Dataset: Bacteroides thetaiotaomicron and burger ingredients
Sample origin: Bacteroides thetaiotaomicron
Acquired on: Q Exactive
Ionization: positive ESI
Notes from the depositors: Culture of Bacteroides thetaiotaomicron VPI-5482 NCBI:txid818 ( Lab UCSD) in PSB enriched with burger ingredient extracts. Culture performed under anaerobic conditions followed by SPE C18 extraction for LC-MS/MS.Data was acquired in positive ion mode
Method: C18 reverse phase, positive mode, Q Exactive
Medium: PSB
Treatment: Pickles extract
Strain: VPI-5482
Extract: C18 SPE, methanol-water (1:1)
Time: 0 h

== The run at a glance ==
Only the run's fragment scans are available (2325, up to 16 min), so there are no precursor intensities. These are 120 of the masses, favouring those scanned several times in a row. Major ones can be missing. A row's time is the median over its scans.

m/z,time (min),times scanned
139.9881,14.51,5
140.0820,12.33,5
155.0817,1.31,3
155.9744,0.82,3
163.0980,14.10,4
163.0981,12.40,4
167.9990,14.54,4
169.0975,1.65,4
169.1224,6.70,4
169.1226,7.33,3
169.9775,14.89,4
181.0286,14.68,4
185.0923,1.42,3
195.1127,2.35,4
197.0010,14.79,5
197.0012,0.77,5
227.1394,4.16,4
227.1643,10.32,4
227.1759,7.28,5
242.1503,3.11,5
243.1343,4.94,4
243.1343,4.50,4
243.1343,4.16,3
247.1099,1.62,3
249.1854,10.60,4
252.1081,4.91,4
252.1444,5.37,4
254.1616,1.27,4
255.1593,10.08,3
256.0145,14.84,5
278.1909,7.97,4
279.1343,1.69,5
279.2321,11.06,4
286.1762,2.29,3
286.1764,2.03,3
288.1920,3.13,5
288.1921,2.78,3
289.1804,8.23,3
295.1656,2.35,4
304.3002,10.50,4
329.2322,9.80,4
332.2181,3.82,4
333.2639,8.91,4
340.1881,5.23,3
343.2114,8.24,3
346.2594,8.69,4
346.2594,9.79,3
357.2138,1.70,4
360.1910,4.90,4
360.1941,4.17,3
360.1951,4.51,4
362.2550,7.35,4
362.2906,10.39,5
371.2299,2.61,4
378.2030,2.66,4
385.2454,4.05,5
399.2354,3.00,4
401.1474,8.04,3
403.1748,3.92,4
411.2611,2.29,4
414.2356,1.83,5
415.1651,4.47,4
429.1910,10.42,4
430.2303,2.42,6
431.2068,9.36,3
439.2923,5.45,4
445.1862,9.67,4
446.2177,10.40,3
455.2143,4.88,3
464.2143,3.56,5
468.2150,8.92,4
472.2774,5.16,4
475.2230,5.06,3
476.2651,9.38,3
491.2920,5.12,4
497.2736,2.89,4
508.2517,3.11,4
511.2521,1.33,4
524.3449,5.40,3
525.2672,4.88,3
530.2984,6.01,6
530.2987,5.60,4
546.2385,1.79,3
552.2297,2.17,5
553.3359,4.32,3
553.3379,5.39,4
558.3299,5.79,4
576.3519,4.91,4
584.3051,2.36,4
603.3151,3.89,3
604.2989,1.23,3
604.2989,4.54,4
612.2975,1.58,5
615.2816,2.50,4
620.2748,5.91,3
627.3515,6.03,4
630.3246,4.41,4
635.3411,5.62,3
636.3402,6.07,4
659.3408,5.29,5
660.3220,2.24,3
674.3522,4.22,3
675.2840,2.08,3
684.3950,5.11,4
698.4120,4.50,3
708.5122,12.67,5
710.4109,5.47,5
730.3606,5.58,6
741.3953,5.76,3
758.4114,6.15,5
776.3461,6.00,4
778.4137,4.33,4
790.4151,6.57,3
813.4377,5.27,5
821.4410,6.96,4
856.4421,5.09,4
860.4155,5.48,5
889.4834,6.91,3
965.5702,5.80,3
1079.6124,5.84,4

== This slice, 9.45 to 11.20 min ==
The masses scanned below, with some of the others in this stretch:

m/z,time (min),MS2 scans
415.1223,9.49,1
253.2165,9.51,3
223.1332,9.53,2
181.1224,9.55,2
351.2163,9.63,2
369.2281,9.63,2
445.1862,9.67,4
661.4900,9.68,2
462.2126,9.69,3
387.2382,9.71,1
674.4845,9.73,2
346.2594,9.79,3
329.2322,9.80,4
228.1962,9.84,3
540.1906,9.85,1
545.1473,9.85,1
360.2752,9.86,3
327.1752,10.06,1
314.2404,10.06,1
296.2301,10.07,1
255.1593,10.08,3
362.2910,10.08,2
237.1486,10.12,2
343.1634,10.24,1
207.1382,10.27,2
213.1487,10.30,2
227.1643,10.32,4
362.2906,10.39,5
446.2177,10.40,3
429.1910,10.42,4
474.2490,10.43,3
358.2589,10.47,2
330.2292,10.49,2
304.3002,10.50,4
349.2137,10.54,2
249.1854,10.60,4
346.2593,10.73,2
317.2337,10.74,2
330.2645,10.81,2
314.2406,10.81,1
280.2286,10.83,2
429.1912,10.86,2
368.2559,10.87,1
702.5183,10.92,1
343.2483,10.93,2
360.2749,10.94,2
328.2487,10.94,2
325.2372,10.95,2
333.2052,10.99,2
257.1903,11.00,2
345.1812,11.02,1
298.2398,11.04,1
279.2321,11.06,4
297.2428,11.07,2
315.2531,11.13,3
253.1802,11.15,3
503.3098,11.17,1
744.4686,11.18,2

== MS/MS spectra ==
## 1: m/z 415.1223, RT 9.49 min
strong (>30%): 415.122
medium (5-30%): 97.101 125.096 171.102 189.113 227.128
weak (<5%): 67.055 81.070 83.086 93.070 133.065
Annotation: C16H24NaO11+; most likely C16H24O11 as [M+Na]+. No structure assigned. Another ion of the same compound would help confirm this.
Peak formulas, by exact mass:
415.122 C16H24NaO11+ (precursor)
227.128 C12H19O4+
189.113 C9H17O4+
171.102 C9H15O3+
133.065 C9H9O+
125.096 C8H13O+
97.101 C7H13+
93.070 C7H9+
83.086 C6H11+
81.070 C6H9+
67.055 C5H7+

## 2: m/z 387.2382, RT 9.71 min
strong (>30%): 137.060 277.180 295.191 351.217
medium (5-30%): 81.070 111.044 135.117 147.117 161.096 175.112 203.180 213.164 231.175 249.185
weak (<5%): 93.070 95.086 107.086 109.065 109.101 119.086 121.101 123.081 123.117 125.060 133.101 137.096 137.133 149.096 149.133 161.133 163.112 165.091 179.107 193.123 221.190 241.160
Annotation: C20H35O7+; most likely C20H34O7 as [M+H]+. No structure assigned.
Peak formulas, by exact mass:
351.217 C20H31O5+
295.191 C17H27O4+
277.180 C17H25O3+
249.185 C16H25O2+
221.190 C15H25O+
203.180 C15H23+
175.112 C12H15O+
165.091 C10H13O2+
161.096 C11H13O+
149.096 C10H13O+
147.117 C11H15+
137.133 C10H17+
137.060 C8H9O2+
135.117 C10H15+
125.060 C7H9O2+
111.044 C6H7O2+
81.070 C6H9+
Ranked candidates for C20H34O7 [M+H]+:
CC1=C(C)C(O)(CCCCCCCCCCC(=O)OCC(O)CO)OC1=O (in silico) (0.15)
not listed (0.85)

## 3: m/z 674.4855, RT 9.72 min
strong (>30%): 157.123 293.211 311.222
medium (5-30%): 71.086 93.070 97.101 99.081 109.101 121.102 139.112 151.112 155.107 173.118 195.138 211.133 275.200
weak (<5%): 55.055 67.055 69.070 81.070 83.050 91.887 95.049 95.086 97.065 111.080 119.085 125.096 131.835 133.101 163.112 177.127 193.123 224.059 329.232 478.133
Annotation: Best ion formula, uncertain: C36H68NO10+.
Peak formulas, by exact mass:
311.222 C18H31O4+
293.211 C18H29O3+
275.200 C18H27O2+
211.133 C12H19O3+
195.138 C12H19O2+
193.123 C12H17O2+
177.127 C12H17O+
173.118 C9H17O3+
157.123 C9H17O2+
155.107 C9H15O2+
151.112 C10H15O+
139.112 C9H15O+
121.102 C9H13+
109.101 C8H13+
99.081 C6H11O+
97.101 C7H13+
97.065 C6H9O+
95.086 C7H11+
93.070 C7H9+
81.070 C6H9+
71.086 C5H11+
69.070 C5H9+

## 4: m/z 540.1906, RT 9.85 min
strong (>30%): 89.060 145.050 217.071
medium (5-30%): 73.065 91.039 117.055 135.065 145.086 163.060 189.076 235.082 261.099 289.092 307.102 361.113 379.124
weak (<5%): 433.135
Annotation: Tentatively CC(O)C(=O)OC(C)C(=O)OC(C)C(=O)OC(C)C(=O)OC(C)C(=O)OC(C)C(=O)OC(C)C(=O)O (C21H30O15, [M+NH4]+). Likely class: Carboxylic acids and derivatives.
Peak formulas, by exact mass:
433.135 C18H25O12+
379.124 C15H23O11+
361.113 C15H21O10+
307.102 C12H19O9+
289.092 C12H17O8+
235.082 C9H15O7+
217.071 C9H13O6+
189.076 C8H13O5+
163.060 C6H11O5+
145.086 C7H13O3+
145.050 C6H9O4+
135.065 C5H11O4+
117.055 C5H9O3+
91.039 C3H7O3+
89.060 C4H9O2+
73.065 C4H9O+
Ranked candidates for C21H30O15 [M+NH4]+:
CC(O)C(=O)OC(C)C(=O)OC(C)C(=O)OC(C)C(=O)OC(C)C(=O)OC(C)C(=O)OC(C)C(=O)O (0.67)
not listed (0.33)

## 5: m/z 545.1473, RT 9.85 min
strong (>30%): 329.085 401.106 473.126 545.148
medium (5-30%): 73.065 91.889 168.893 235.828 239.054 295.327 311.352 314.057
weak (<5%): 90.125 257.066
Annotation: Elutes with scan 4, and the two masses fit one molecule, C21H30O15, as [M+NH4]+ there and [M+Na]+ here. Tentatively CC(O)C(=O)OC(C)C(=O)OC(C)C(=O)OC(C)C(=O)OC(C)C(=O)OC(C)C(=O)OC(C)C(=O)O (C21H30O15, [M+Na]+).
Peak formulas, by exact mass:
545.148 C21H30NaO15+ (precursor)
473.126 C18H26NaO13+
401.106 C15H22NaO11+
329.085 C12H18NaO9+
257.066 C11H13O7+
239.054 C9H12NaO6+
73.065 C4H9O+
Ranked candidates for C21H30O15 [M+Na]+:
CC(O)C(=O)OC(C)C(=O)OC(C)C(=O)OC(C)C(=O)OC(C)C(=O)OC(C)C(=O)OC(C)C(=O)O (0.66)
not listed (0.34)

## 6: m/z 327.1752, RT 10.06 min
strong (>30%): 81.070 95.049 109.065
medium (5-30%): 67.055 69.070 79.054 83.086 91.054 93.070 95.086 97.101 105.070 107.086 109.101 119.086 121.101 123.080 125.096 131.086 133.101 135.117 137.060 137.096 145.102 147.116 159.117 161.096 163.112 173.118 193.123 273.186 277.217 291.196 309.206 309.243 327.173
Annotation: Ranked ion formulas (unconfirmed): C24H23O+, score 0.58. If C24H23O+: assigned product ions: 163.112 C11H15O+, 161.096 C11H13O+, 159.117 C12H15+, 147.116 C11H15+, 145.102 C11H13+, 137.096 C9H13O+, 135.117 C10H15+, 133.101 C10H13+, 131.086 C10H11+, 125.096 C8H13O+, 123.080 C8H11O+, 121.101 C9H13+, 119.086 C9H11+, 109.101 C8H13+, 109.065 C7H9O+, 107.086 C8H11+, 105.070 C8H9+, 97.101 C7H13+, 95.086 C7H11+, 95.049 C6H7O+, 93.070 C7H9+, 91.054 C7H7+, 83.086 C6H11+, 81.070 C6H9+, 79.054 C6H7+, 69.070 C5H9+, 67.055 C5H7+. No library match.

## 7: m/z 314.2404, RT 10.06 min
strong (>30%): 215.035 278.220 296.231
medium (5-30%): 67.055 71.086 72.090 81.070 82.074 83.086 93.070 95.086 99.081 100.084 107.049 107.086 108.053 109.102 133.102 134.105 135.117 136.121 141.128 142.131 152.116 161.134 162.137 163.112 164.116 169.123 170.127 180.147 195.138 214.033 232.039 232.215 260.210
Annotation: Best ion formula, uncertain: C18H33O4+. The selected precursor is its M+1 isotope peak.

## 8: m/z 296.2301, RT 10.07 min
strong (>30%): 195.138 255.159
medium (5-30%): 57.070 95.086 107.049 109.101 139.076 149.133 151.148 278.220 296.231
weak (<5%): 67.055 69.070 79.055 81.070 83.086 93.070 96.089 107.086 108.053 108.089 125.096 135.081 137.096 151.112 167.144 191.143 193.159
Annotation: Best ion formula, uncertain: C18H31O3+. The selected precursor is its M+1 isotope peak.

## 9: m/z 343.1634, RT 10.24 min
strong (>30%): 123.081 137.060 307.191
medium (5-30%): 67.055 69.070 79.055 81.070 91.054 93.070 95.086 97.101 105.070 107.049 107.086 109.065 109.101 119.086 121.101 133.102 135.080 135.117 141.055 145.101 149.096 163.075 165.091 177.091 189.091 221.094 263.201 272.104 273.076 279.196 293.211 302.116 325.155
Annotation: Small ions: 149.096 C10H13O+, 145.101 C11H13+, 141.055 C7H9O3+, 135.117 C10H15+, 135.080 C9H11O+, 133.102 C10H13+, 123.081 C8H11O+, 121.101 C9H13+, 119.086 C9H11+, 109.101 C8H13+, 109.065 C7H9O+, 107.086 C8H11+, 107.049 C7H7O+, 105.070 C8H9+, 97.101 C7H13+, 95.086 C7H11+, 93.070 C7H9+, 91.054 C7H7+, 81.070 C6H9+, 79.055 C6H7+, 69.070 C5H9+, 67.055 C5H7+. No confident formula. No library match.

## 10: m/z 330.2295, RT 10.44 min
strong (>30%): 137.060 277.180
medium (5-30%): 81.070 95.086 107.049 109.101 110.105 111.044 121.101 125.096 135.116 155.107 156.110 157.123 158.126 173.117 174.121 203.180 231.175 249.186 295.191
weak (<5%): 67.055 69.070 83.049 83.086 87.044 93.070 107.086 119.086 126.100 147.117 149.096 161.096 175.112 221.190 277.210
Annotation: Best ion formula, uncertain: C17H32NO5+.
Peak formulas, by exact mass:
295.191 C17H27O4+
277.180 C17H25O3+
249.186 C16H25O2+
231.175 C16H23O+
203.180 C15H23+
175.112 C12H15O+
173.117 C9H17O3+
157.123 C9H17O2+
155.107 C9H15O2+
137.060 C8H9O2+
135.116 C10H15+
125.096 C8H13O+
121.101 C9H13+
111.044 C6H7O2+
109.101 C8H13+
107.049 C7H7O+
95.086 C7H11+
81.070 C6H9+
67.055 C5H7+

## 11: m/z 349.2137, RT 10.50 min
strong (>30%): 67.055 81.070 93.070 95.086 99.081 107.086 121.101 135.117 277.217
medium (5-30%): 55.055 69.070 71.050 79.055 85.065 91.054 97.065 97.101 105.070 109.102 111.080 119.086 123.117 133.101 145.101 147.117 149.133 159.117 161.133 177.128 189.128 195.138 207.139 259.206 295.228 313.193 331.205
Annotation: Ranked ion formulas (unconfirmed): C17H34O5P+, score 0.51; C19H29N2O4+, score 0.43. Top candidate: [M+H]+ of C17H33O5P. If C17H34O5P+: fragments: 313.193 C17H30O3P+, 195.138 C12H19O2+, 189.128 C13H17O+, 177.128 C12H17O+, 161.133 C12H17+, 159.117 C12H15+, 149.133 C11H17+, 147.117 C11H15+, 145.101 C11H13+, 135.117 C10H15+, 133.101 C10H13+, 123.117 C9H15+, 121.101 C9H13+, 119.086 C9H11+, 111.080 C7H11O+, 109.102 C8H13+, 107.086 C8H11+, 105.070 C8H9+, 99.081 C6H11O+, 97.101 C7H13+, 97.065 C6H9O+, 95.086 C7H11+, 93.070 C7H9+, 91.054 C7H7+, 85.065 C5H9O+, 81.070 C6H9+, 79.055 C6H7+, 71.050 C4H7O+, 69.070 C5H9+, 67.055 C5H7+, 55.055 C4H7+. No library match.

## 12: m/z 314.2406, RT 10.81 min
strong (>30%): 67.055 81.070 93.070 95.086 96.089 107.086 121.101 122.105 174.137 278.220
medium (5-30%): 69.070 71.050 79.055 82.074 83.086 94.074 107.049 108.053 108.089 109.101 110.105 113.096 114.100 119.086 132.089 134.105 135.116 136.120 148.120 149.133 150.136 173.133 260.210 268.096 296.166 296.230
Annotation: The ion is C18H33O4+. The selected precursor is its M+1 isotope peak.

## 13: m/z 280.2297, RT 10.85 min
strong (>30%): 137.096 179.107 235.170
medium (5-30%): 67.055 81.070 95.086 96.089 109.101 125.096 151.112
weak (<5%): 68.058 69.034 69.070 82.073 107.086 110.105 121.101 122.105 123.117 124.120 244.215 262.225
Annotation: Small ions: 67.055 C5H7+. No confident formula. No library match.

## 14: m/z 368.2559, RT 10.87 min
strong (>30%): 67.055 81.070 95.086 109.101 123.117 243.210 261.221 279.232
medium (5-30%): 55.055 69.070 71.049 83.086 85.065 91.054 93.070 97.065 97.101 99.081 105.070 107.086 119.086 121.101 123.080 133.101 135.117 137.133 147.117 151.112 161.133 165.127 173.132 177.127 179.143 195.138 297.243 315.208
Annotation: Small ions: 165.127 C11H17O+, 161.133 C12H17+, 151.112 C10H15O+, 147.117 C11H15+, 137.133 C10H17+, 135.117 C10H15+, 133.101 C10H13+, 123.117 C9H15+, 123.080 C8H11O+, 121.101 C9H13+, 119.086 C9H11+, 109.101 C8H13+, 107.086 C8H11+, 105.070 C8H9+, 99.081 C6H11O+, 97.101 C7H13+, 97.065 C6H9O+, 95.086 C7H11+, 93.070 C7H9+, 91.054 C7H7+, 85.065 C5H9O+, 83.086 C6H11+, 81.070 C6H9+, 71.049 C4H7O+, 69.070 C5H9+, 67.055 C5H7+. No confident formula. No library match.

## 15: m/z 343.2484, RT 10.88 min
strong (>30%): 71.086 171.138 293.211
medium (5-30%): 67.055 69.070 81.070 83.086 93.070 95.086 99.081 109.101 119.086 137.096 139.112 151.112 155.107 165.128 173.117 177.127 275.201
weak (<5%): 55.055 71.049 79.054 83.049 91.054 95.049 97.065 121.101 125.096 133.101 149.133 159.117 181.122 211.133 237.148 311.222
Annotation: Tentatively the lipid FA 18:2;O3 methyl ester (C19H34O5, [M+H]+).
Peak formulas, by exact mass:
293.211 C18H29O3+
275.201 C18H27O2+
211.133 C12H19O3+
177.127 C12H17O+
173.117 C9H17O3+
171.138 C10H19O2+
165.128 C11H17O+
159.117 C12H15+
155.107 C9H15O2+
151.112 C10H15O+
139.112 C9H15O+
137.096 C9H13O+
119.086 C9H11+
109.101 C8H13+
99.081 C6H11O+
95.086 C7H11+
93.070 C7H9+
83.086 C6H11+
83.049 C5H7O+
81.070 C6H9+
79.054 C6H7+
71.086 C5H11+
71.049 C4H7O+
69.070 C5H9+
67.055 C5H7+

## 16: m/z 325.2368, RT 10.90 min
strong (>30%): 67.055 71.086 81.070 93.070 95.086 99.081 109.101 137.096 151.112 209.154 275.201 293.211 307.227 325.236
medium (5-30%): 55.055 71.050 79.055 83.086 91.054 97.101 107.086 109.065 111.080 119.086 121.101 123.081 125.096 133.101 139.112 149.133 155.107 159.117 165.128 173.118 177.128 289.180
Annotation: Appears at about the same time as scan 15, and the two masses fit one molecule, C19H34O5, as [M+H]+ there and [M+H-H2O]+ here. Without that clue: Tentatively the lipid FA 18:3;O2 methyl ester (C19H32O4, [M+H]+).
Peak formulas, by exact mass:
325.236 C19H33O4+ (precursor)
307.227 C19H31O3+
293.211 C18H29O3+
275.201 C18H27O2+
209.154 C13H21O2+
177.128 C12H17O+
173.118 C9H17O3+
165.128 C11H17O+
159.117 C12H15+
155.107 C9H15O2+
151.112 C10H15O+
149.133 C11H17+
139.112 C9H15O+
137.096 C9H13O+
133.101 C10H13+
125.096 C8H13O+
123.081 C8H11O+
121.101 C9H13+
119.086 C9H11+
111.080 C7H11O+
109.101 C8H13+
109.065 C7H9O+
107.086 C8H11+
99.081 C6H11O+
97.101 C7H13+
95.086 C7H11+
93.070 C7H9+
91.054 C7H7+
83.086 C6H11+
81.070 C6H9+
79.055 C6H7+
71.086 C5H11+
71.050 C4H7O+
67.055 C5H7+
55.055 C4H7+

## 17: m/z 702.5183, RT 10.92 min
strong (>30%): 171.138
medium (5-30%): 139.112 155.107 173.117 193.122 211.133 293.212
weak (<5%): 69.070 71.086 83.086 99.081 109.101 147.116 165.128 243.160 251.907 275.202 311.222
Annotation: Appears at about the same time as scan 15, and together they fit one molecule, C19H34O5, as [M+H]+ there and [2M+NH4]+ here. That would make the ion C38H72NO10+.
Peak formulas, by exact mass:
311.222 C18H31O4+
293.212 C18H29O3+
211.133 C12H19O3+
193.122 C12H17O2+
173.117 C9H17O3+
171.138 C10H19O2+
155.107 C9H15O2+
139.112 C9H15O+
99.081 C6H11O+
71.086 C5H11+

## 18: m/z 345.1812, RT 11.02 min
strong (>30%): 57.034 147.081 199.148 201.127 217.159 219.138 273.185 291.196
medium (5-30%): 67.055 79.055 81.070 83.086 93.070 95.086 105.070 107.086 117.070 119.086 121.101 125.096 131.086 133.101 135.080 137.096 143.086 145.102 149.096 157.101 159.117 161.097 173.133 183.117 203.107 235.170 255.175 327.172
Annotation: Small ions: 173.133 C13H17+, 159.117 C12H15+, 157.101 C12H13+, 149.096 C10H13O+, 145.102 C11H13+, 143.086 C11H11+, 137.096 C9H13O+, 135.080 C9H11O+, 133.101 C10H13+, 131.086 C10H11+, 125.096 C8H13O+, 121.101 C9H13+, 119.086 C9H11+, 117.070 C9H9+, 107.086 C8H11+, 105.070 C8H9+, 95.086 C7H11+, 93.070 C7H9+, 83.086 C6H11+, 81.070 C6H9+, 79.055 C6H7+, 67.055 C5H7+, 57.034 C3H5O+. No confident formula. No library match.

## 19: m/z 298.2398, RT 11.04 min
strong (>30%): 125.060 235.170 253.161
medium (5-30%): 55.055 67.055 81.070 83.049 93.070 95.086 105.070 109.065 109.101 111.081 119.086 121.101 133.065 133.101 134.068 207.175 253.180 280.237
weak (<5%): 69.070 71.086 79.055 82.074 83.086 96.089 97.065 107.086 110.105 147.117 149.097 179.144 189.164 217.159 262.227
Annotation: Small ions: 125.060 C7H9O2+, 111.081 C7H11O+, 109.065 C7H9O+, 95.086 C7H11+, 93.070 C7H9+, 83.049 C5H7O+, 81.070 C6H9+, 67.055 C5H7+, 55.055 C4H7+. No confident formula. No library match.

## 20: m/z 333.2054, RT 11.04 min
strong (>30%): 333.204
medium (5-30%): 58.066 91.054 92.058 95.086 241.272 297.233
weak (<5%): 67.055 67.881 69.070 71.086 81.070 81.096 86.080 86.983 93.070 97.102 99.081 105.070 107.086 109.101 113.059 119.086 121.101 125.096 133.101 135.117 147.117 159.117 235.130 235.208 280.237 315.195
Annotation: Mass differences fit H2O to 315.195. Small ions: 159.117 C12H15+, 147.117 C11H15+, 135.117 C10H15+, 133.101 C10H13+, 125.096 C8H13O+, 121.101 C9H13+, 119.086 C9H11+, 109.101 C8H13+, 107.086 C8H11+, 105.070 C8H9+, 99.081 C6H11O+, 97.102 C7H13+, 95.086 C7H11+, 93.070 C7H9+, 91.054 C7H7+, 81.070 C6H9+, 71.086 C5H11+, 69.070 C5H9+, 67.055 C5H7+, 58.066 C3H8N+. No confident formula. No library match.

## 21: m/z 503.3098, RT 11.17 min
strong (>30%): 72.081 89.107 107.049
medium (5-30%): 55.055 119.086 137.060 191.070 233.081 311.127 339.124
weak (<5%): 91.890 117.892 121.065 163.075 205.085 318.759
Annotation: Small ions: 119.086 C9H11+, 107.049 C7H7O+, 89.107 C4H13N2+, 72.081 C4H10N+, 55.055 C4H7+. Ranked ion formulas (unconfirmed): C21H48N2O9P+, score 0.16. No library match.

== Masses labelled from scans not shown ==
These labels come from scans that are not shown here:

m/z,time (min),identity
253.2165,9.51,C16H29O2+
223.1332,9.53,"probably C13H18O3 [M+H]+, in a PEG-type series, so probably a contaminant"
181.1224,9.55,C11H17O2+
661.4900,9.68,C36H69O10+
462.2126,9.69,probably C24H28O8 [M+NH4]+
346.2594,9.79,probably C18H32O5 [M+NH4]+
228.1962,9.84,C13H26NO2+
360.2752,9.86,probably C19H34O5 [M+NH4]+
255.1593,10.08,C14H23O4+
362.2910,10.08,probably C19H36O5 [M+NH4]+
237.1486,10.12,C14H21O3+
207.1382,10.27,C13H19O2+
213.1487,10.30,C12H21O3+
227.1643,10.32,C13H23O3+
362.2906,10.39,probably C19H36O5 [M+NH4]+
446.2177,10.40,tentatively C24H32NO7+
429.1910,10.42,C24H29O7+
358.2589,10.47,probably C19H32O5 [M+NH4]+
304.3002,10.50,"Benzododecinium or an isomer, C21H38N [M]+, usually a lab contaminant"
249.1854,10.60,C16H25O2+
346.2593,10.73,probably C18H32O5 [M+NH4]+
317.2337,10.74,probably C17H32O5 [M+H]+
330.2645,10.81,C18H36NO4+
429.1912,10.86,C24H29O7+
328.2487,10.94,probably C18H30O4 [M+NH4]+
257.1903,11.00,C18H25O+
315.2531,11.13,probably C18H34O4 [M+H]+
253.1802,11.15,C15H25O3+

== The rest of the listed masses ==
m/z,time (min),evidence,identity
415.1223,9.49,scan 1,probably C16H24O11 [M+Na]+
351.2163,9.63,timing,probably [M+H-2H2O]+ of the molecule that gives 387.2382 (C20H34O7)
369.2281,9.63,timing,probably [M+H-H2O]+ of the molecule that gives 387.2382 (C20H34O7)
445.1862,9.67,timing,probably [M+H]+ of the molecule that gives 462.2126 (C24H28O8)
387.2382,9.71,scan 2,probably C20H34O7 [M+H]+
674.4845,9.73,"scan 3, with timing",probably [2M+NH4]+ of the molecule that gives 346.2594 (C18H32O5)
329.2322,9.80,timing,probably [M+H]+ of the molecule that gives 346.2594 (C18H32O5)
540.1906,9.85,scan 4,"tentatively CC(O)C(=O)OC(C)C(=O)OC(C)C(=O)OC(C)C(=O)OC(C)C(=O)OC(C)C(=O)OC(C)C(=O)O, C21H30O15 [M+NH4]+"
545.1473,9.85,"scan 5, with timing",probably [M+Na]+ of the molecule that gives 540.1906 (C21H30O15)
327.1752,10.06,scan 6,no label
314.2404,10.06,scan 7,perhaps an isotope peak of C18H33O4+
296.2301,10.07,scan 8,perhaps an isotope peak of C18H31O3+
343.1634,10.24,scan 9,no label
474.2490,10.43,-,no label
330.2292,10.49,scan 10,tentatively C17H32NO5+
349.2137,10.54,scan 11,no label
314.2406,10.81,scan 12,perhaps an isotope peak of C18H33O4+
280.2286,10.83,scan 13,no label
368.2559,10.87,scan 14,no label
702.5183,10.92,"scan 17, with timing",probably [2M+NH4]+ of the molecule that gives 343.2483 (tentatively FA 18:2;O3 methyl ester)
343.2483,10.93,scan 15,"tentatively FA 18:2;O3 methyl ester, C19H34O5 [M+H]+"
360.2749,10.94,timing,probably [M+NH4]+ of the molecule that gives 343.2483 (tentatively FA 18:2;O3 methyl ester)
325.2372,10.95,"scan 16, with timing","tentatively FA 18:3;O2 methyl ester, C19H32O4 [M+H]+, though it may just be [M+H-H2O]+ of the molecule that gives 343.2483 (tentatively FA 18:2;O3 methyl ester)"
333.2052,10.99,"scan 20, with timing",probably [M+Na]+ of the molecule that gives 328.2487 (C18H30O4)
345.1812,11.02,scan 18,no label
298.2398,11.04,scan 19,no label
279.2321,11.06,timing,probably [M+H-2H2O]+ of the molecule that gives 315.2531 (C18H34O4)
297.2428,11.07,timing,probably [M+H-H2O]+ of the molecule that gives 315.2531 (C18H34O4)
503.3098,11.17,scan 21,no label
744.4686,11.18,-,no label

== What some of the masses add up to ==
- At 9.69 min, 2 masses probably come from one molecule, C24H28O8: 462.2126 [M+NH4]+ and 445.1862 [M+H]+.
- At 9.71 min, 3 masses probably come from one molecule, C20H34O7: 387.2382 [M+H]+, 369.2281 [M+H-H2O]+ and 351.2163 [M+H-2H2O]+.
- At 9.79 min, 3 masses probably come from one molecule, C18H32O5: 346.2594 [M+NH4]+, 329.2322 [M+H]+ and 674.4845 [2M+NH4]+.
- At 9.85 min, 2 masses probably come from one molecule, tentatively CC(O)C(=O)OC(C)C(=O)OC(C)C(=O)OC(C)C(=O)OC(C)C(=O)OC(C)C(=O)OC(C)C(=O)O (C21H30O15): 540.1906 [M+NH4]+ and 545.1473 [M+Na]+.
- At 10.93 min, 3 masses probably come from one molecule, tentatively FA 18:2;O3 methyl ester (C19H34O5): 343.2483 [M+H]+, 360.2749 [M+NH4]+ and 702.5183 [2M+NH4]+.
- At 10.94 min, 2 masses probably come from one molecule, C18H30O4: 328.2487 [M+NH4]+ and 333.2052 [M+Na]+.
- At 11.13 min, 3 masses probably come from one molecule, C18H34O4: 315.2531 [M+H]+, 297.2428 [M+H-H2O]+ and 279.2321 [M+H-2H2O]+.